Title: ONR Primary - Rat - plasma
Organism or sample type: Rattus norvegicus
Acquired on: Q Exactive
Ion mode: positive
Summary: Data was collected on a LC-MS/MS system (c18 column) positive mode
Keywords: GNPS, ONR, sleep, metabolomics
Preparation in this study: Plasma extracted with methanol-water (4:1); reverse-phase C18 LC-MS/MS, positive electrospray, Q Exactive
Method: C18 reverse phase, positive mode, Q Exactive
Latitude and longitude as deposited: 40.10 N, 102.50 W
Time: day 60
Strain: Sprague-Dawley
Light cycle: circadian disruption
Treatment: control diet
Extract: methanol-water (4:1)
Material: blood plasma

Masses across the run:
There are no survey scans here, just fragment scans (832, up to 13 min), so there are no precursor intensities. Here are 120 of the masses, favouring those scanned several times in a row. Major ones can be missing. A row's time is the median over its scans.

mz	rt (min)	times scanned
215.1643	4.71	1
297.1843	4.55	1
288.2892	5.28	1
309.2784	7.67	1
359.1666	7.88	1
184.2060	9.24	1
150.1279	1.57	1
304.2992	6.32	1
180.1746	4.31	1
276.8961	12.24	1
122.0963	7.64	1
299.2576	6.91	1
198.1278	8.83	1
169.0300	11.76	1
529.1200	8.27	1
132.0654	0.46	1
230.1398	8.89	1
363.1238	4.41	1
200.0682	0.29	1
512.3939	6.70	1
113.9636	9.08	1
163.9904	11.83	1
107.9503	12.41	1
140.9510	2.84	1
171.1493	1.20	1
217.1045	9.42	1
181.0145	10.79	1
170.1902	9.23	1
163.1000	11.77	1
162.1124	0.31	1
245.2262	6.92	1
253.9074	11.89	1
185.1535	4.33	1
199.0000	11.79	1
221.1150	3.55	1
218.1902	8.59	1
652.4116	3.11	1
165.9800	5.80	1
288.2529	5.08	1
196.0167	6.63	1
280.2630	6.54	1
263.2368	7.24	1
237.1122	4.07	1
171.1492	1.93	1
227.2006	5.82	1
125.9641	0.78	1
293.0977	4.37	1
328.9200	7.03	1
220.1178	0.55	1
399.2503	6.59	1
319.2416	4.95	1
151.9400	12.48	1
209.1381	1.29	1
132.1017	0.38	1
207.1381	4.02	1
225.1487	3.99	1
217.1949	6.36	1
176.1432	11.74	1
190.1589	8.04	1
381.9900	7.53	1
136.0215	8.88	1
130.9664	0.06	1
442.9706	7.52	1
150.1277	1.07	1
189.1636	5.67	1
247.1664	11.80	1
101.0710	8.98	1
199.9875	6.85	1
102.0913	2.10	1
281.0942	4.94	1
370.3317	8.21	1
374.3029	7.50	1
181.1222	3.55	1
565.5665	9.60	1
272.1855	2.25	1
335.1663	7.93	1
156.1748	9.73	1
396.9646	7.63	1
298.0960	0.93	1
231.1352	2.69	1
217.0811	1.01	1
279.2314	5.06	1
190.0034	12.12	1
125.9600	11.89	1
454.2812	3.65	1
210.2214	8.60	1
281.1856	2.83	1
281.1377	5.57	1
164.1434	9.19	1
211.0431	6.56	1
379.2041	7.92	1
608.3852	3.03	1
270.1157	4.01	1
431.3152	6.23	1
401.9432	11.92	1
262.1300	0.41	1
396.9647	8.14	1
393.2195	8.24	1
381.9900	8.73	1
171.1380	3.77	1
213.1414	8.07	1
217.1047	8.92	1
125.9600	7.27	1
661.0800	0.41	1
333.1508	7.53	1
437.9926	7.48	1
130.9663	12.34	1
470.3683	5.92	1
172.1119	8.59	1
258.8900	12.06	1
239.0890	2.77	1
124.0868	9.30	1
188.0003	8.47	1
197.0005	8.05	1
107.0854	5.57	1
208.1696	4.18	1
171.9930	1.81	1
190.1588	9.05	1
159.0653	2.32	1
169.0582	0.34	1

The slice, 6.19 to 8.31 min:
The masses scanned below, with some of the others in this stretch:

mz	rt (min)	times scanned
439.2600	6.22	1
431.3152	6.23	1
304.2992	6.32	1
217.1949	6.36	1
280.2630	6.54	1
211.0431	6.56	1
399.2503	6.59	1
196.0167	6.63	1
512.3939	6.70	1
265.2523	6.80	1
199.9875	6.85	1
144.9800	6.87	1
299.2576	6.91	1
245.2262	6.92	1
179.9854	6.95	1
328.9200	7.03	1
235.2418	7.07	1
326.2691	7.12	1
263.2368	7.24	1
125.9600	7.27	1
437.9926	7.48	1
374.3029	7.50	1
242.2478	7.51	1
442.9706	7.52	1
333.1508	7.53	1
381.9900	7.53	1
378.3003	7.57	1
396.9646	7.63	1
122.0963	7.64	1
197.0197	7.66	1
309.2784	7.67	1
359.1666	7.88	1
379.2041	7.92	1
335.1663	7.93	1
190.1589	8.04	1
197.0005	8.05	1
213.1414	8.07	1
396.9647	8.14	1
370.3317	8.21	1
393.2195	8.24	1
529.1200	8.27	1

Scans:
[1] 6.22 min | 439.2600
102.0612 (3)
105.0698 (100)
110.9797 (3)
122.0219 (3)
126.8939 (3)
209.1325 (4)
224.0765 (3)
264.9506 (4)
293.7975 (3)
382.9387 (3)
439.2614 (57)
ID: Ion formula probably C27H31N6+. Estimated probability 0.50.
Ranked candidates for C27H30N6 [M+H]+: 11% Cc1ccc(CNc2nc(NCc3ccc(C)cc3)nc(NCc3ccc(C)cc3)n2)cc1 | 89% something else
Peak formulas, by exact mass: m/z 439.2614 C27H31N6+ (precursor) | m/z 105.0698 C8H9+

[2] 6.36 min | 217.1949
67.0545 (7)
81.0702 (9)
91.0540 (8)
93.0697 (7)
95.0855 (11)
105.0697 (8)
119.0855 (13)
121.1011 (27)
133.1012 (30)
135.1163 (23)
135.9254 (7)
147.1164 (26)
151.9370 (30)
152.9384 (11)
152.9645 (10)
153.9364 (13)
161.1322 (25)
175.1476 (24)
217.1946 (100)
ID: Composition C16H25+; not identified further. Estimated probability 1.00.
Peak formulas, by exact mass: m/z 217.1946 C16H25+ (precursor) | m/z 175.1476 C13H19+ (loss of C3H6) | m/z 161.1322 C12H17+ (loss of C4H8) | m/z 147.1164 C11H15+ (loss of C5H10) | m/z 135.1163 C10H15+ (loss of C6H10) | m/z 133.1012 C10H13+ (loss of C6H12) | m/z 121.1011 C9H13+ (loss of C7H12) | m/z 119.0855 C9H11+ (loss of C7H14) | m/z 105.0697 C8H9+ | m/z 95.0855 C7H11+ | m/z 93.0697 C7H9+ | m/z 91.0540 C7H7+ | m/z 81.0702 C6H9+ | m/z 67.0545 C5H7+

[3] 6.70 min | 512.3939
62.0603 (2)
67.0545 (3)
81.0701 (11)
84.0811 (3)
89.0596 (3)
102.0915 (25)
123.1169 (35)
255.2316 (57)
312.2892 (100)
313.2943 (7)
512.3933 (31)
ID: Ion formula probably C29H54NO6+. Estimated probability 0.77.
Peak formulas, by exact mass: m/z 512.3933 C29H54NO6+ (precursor) | m/z 312.2892 C19H38NO2+ | m/z 255.2316 C16H31O2+ | m/z 123.1169 C9H15+ | m/z 102.0915 C5H12NO+ | m/z 81.0701 C6H9+

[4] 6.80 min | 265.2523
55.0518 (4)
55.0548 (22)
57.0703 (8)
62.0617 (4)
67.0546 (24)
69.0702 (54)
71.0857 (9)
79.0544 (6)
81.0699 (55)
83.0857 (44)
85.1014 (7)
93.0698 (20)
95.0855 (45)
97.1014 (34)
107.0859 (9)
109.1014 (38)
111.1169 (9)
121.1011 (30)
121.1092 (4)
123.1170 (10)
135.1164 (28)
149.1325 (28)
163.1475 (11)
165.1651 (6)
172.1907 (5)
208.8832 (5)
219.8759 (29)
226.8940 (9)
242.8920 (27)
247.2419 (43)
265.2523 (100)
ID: Composition C18H33O+; not identified further. Estimated probability 1.00. Class: Fatty Acyls.
Peak formulas, by exact mass: m/z 265.2523 C18H33O+ (precursor) | m/z 247.2419 C18H31+ (loss of H2O) | m/z 163.1475 C12H19+ | m/z 149.1325 C11H17+ | m/z 135.1164 C10H15+ | m/z 123.1170 C9H15+ | m/z 121.1011 C9H13+ | m/z 111.1169 C8H15+ | m/z 109.1014 C8H13+ | m/z 107.0859 C8H11+ | m/z 97.1014 C7H13+ | m/z 95.0855 C7H11+ | m/z 93.0698 C7H9+ | m/z 85.1014 C6H13+ | m/z 83.0857 C6H11+ | m/z 81.0699 C6H9+ | m/z 79.0544 C6H7+ | m/z 71.0857 C5H11+ | m/z 69.0702 C5H9+ | m/z 67.0546 C5H7+ | m/z 57.0703 C4H9+ | m/z 55.0548 C4H7+

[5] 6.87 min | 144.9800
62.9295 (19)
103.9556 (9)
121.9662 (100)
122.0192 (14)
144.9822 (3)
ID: Reads as inorganic or metal-containing ion. Estimated probability 0.80.

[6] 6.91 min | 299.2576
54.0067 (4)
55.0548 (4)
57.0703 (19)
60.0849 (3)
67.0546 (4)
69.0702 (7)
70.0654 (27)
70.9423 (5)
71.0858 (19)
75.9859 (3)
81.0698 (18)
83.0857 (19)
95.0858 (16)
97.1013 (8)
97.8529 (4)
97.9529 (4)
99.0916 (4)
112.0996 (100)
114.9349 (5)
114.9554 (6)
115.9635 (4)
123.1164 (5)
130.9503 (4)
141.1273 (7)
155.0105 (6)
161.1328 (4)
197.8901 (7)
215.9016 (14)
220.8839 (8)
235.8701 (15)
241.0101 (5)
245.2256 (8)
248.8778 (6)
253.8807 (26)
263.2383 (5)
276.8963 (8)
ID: Unassigned.

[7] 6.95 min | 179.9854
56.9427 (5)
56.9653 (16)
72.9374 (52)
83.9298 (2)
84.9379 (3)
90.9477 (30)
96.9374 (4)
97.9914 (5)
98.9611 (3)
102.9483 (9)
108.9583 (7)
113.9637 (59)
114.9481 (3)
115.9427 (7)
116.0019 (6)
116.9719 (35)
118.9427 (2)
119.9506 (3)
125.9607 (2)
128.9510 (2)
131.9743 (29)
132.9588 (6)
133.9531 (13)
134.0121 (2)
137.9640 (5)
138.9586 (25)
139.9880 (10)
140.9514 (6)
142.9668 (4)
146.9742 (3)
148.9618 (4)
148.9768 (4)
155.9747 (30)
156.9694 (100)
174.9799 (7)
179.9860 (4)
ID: Likely iron adduct ion: FeC5H6N3O+. Estimated probability 0.94.

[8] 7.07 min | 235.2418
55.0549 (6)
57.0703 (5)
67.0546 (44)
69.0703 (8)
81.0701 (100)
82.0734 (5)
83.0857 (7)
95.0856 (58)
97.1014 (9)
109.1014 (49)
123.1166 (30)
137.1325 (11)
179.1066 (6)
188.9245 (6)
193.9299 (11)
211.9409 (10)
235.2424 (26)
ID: Composition C17H31+; not identified further. Estimated probability 1.00.
Ranked candidates: 14% heptadeca-8,10-dien-7-ol, CCCCCCC=CC=CC(O)CCCCCC as [M+H-H2O]+ | 14% heptadeca-9,11-dien-8-ol, CCCCCC=CC=CC(O)CCCCCCC as [M+H-H2O]+ | 13% heptadeca-7,9-dien-6-ol, CCCCCCCC=CC=CC(O)CCCCC as [M+H-H2O]+ | 8% 3Z,6Z,9Z-Heptadecatriene, CCC=CCC=CCC=CCCCCCCC as [M+H]+ | 51% something else
Peak formulas, by exact mass: m/z 235.2424 C17H31+ (precursor) | m/z 137.1325 C10H17+ (loss of C7H14) | m/z 123.1166 C9H15+ | m/z 109.1014 C8H13+ | m/z 97.1014 C7H13+ | m/z 95.0856 C7H11+ | m/z 83.0857 C6H11+ | m/z 81.0701 C6H9+ | m/z 69.0703 C5H9+ | m/z 67.0546 C5H7+ | m/z 57.0703 C4H9+ | m/z 55.0549 C4H7+

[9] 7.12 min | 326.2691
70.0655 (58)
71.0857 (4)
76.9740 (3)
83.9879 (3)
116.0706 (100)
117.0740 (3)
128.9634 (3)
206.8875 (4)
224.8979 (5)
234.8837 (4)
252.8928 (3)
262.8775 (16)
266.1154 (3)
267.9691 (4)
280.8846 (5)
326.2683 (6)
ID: Tentative formulas, best first: C19H36NO3+, score 0.75. Top candidate: [M+H]+ of C19H35NO3. Assuming C19H36NO3+: assigned product ions: 116.0706 C5H10NO2+, 70.0655 C4H8N+.

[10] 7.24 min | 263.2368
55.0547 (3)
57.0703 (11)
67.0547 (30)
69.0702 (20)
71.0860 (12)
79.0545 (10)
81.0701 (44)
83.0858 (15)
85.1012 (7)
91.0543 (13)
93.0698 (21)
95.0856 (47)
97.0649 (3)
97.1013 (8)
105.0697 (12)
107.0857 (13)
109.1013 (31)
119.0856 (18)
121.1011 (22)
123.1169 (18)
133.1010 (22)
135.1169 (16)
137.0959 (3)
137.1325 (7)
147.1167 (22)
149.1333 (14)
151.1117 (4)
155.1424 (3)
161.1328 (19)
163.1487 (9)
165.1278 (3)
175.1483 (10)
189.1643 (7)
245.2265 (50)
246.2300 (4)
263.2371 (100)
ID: Composition C18H31O+; not identified further. Estimated probability 1.00. Class: Fatty Acyls.
Peak formulas, by exact mass: m/z 263.2371 C18H31O+ (precursor) | m/z 245.2265 C18H29+ (loss of H2O) | m/z 189.1643 C14H21+ (loss of C4H10O) | m/z 175.1483 C13H19+ (loss of C5H12O) | m/z 165.1278 C11H17O+ (loss of C7H14) | m/z 163.1487 C12H19+ | m/z 161.1328 C12H17+ | m/z 155.1424 C10H19O+ | m/z 151.1117 C10H15O+ | m/z 149.1333 C11H17+ | m/z 147.1167 C11H15+ | m/z 137.1325 C10H17+ | m/z 137.0959 C9H13O+ | m/z 135.1169 C10H15+ | m/z 133.1010 C10H13+ | m/z 123.1169 C9H15+ | m/z 121.1011 C9H13+ | m/z 119.0856 C9H11+ | m/z 109.1013 C8H13+ | m/z 107.0857 C8H11+ | m/z 105.0697 C8H9+ | m/z 97.1013 C7H13+ | m/z 97.0649 C6H9O+ | m/z 95.0856 C7H11+ | m/z 93.0698 C7H9+ | m/z 91.0543 C7H7+ | m/z 85.1012 C6H13+ | m/z 83.0858 C6H11+ | m/z 81.0701 C6H9+ | m/z 79.0545 C6H7+ | m/z 71.0860 C5H11+ | m/z 69.0702 C5H9+ | m/z 67.0547 C5H7+ | m/z 57.0703 C4H9+ | m/z 55.0547 C4H7+

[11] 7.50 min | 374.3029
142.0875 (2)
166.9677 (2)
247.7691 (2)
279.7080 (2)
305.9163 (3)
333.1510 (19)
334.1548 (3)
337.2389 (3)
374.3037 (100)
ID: Composition C22H41NNaO2+; not identified further. This ion alone may not settle the call.

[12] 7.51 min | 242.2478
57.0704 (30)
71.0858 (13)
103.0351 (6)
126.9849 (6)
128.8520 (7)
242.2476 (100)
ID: Composition C15H32NO+; not identified further. Estimated probability 0.98.
Peak formulas, by exact mass: m/z 242.2476 C15H32NO+ (precursor) | m/z 71.0858 C5H11+ | m/z 57.0704 C4H9+

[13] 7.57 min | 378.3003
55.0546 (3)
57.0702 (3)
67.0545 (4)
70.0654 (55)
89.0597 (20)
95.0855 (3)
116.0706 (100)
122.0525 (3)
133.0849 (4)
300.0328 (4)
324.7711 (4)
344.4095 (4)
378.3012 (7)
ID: Composition C23H40NO3+; not identified further. Estimated probability 1.00.
Peak formulas, by exact mass: m/z 378.3012 C23H40NO3+ (precursor) | m/z 116.0706 C5H10NO2+ | m/z 70.0654 C4H8N+ | m/z 67.0545 C5H7+

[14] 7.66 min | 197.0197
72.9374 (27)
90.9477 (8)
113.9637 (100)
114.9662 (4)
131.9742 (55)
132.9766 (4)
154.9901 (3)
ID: Reads as inorganic or metal-containing ion. Estimated probability 0.80.

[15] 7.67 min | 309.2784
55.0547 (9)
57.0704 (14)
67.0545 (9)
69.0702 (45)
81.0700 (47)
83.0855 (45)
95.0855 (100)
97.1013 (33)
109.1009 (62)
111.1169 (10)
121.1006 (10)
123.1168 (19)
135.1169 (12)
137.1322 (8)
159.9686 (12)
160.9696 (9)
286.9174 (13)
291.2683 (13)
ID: Composition C20H37O2+; not identified further. Estimated probability 1.00.
Peak formulas, by exact mass: m/z 291.2683 C20H35O+ (loss of H2O) | m/z 137.1322 C10H17+ | m/z 135.1169 C10H15+ | m/z 123.1168 C9H15+ | m/z 121.1006 C9H13+ | m/z 111.1169 C8H15+ | m/z 109.1009 C8H13+ | m/z 97.1013 C7H13+ | m/z 95.0855 C7H11+ | m/z 83.0855 C6H11+ | m/z 81.0700 C6H9+ | m/z 69.0702 C5H9+ | m/z 67.0545 C5H7+ | m/z 57.0704 C4H9+ | m/z 55.0547 C4H7+

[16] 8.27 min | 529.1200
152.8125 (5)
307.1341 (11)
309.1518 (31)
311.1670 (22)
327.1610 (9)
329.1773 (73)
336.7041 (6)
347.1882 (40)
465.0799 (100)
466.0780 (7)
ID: Not annotated.

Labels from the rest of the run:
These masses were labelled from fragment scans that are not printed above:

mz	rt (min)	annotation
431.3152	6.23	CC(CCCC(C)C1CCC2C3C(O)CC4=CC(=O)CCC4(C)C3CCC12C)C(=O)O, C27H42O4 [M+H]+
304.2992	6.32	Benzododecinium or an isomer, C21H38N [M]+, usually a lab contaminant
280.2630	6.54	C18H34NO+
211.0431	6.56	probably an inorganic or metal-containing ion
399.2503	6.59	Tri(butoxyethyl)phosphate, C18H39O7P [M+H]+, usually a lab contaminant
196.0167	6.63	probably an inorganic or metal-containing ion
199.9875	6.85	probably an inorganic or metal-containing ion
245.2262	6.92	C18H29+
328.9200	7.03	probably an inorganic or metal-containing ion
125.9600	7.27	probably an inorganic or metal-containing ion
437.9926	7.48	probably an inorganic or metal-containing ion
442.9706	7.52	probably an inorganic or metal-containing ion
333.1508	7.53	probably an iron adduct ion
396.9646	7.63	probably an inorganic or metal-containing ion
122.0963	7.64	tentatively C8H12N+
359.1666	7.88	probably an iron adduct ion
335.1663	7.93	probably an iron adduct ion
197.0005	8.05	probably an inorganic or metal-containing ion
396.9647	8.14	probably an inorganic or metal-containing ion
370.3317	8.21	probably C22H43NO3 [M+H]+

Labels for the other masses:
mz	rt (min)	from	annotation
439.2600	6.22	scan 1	tentatively C27H31N6+
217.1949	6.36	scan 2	C16H25+
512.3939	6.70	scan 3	tentatively C29H54NO6+
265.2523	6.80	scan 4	C18H33O+
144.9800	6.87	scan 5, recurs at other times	probably an inorganic or metal-containing ion (perhaps background, or a peak's tail)
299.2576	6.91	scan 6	unlabelled
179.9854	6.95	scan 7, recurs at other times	probably an iron adduct ion (perhaps background, or a peak's tail)
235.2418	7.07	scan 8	C17H31+
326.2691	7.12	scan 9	unlabelled
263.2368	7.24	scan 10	C18H31O+
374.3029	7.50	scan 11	probably C22H41NNaO2+
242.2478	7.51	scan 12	C15H32NO+
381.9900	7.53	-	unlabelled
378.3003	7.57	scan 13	C23H40NO3+
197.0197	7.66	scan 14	probably an inorganic or metal-containing ion
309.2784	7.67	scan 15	C20H37O2+
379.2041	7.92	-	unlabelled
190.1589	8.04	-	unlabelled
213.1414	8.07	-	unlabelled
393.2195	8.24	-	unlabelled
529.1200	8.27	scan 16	unlabelled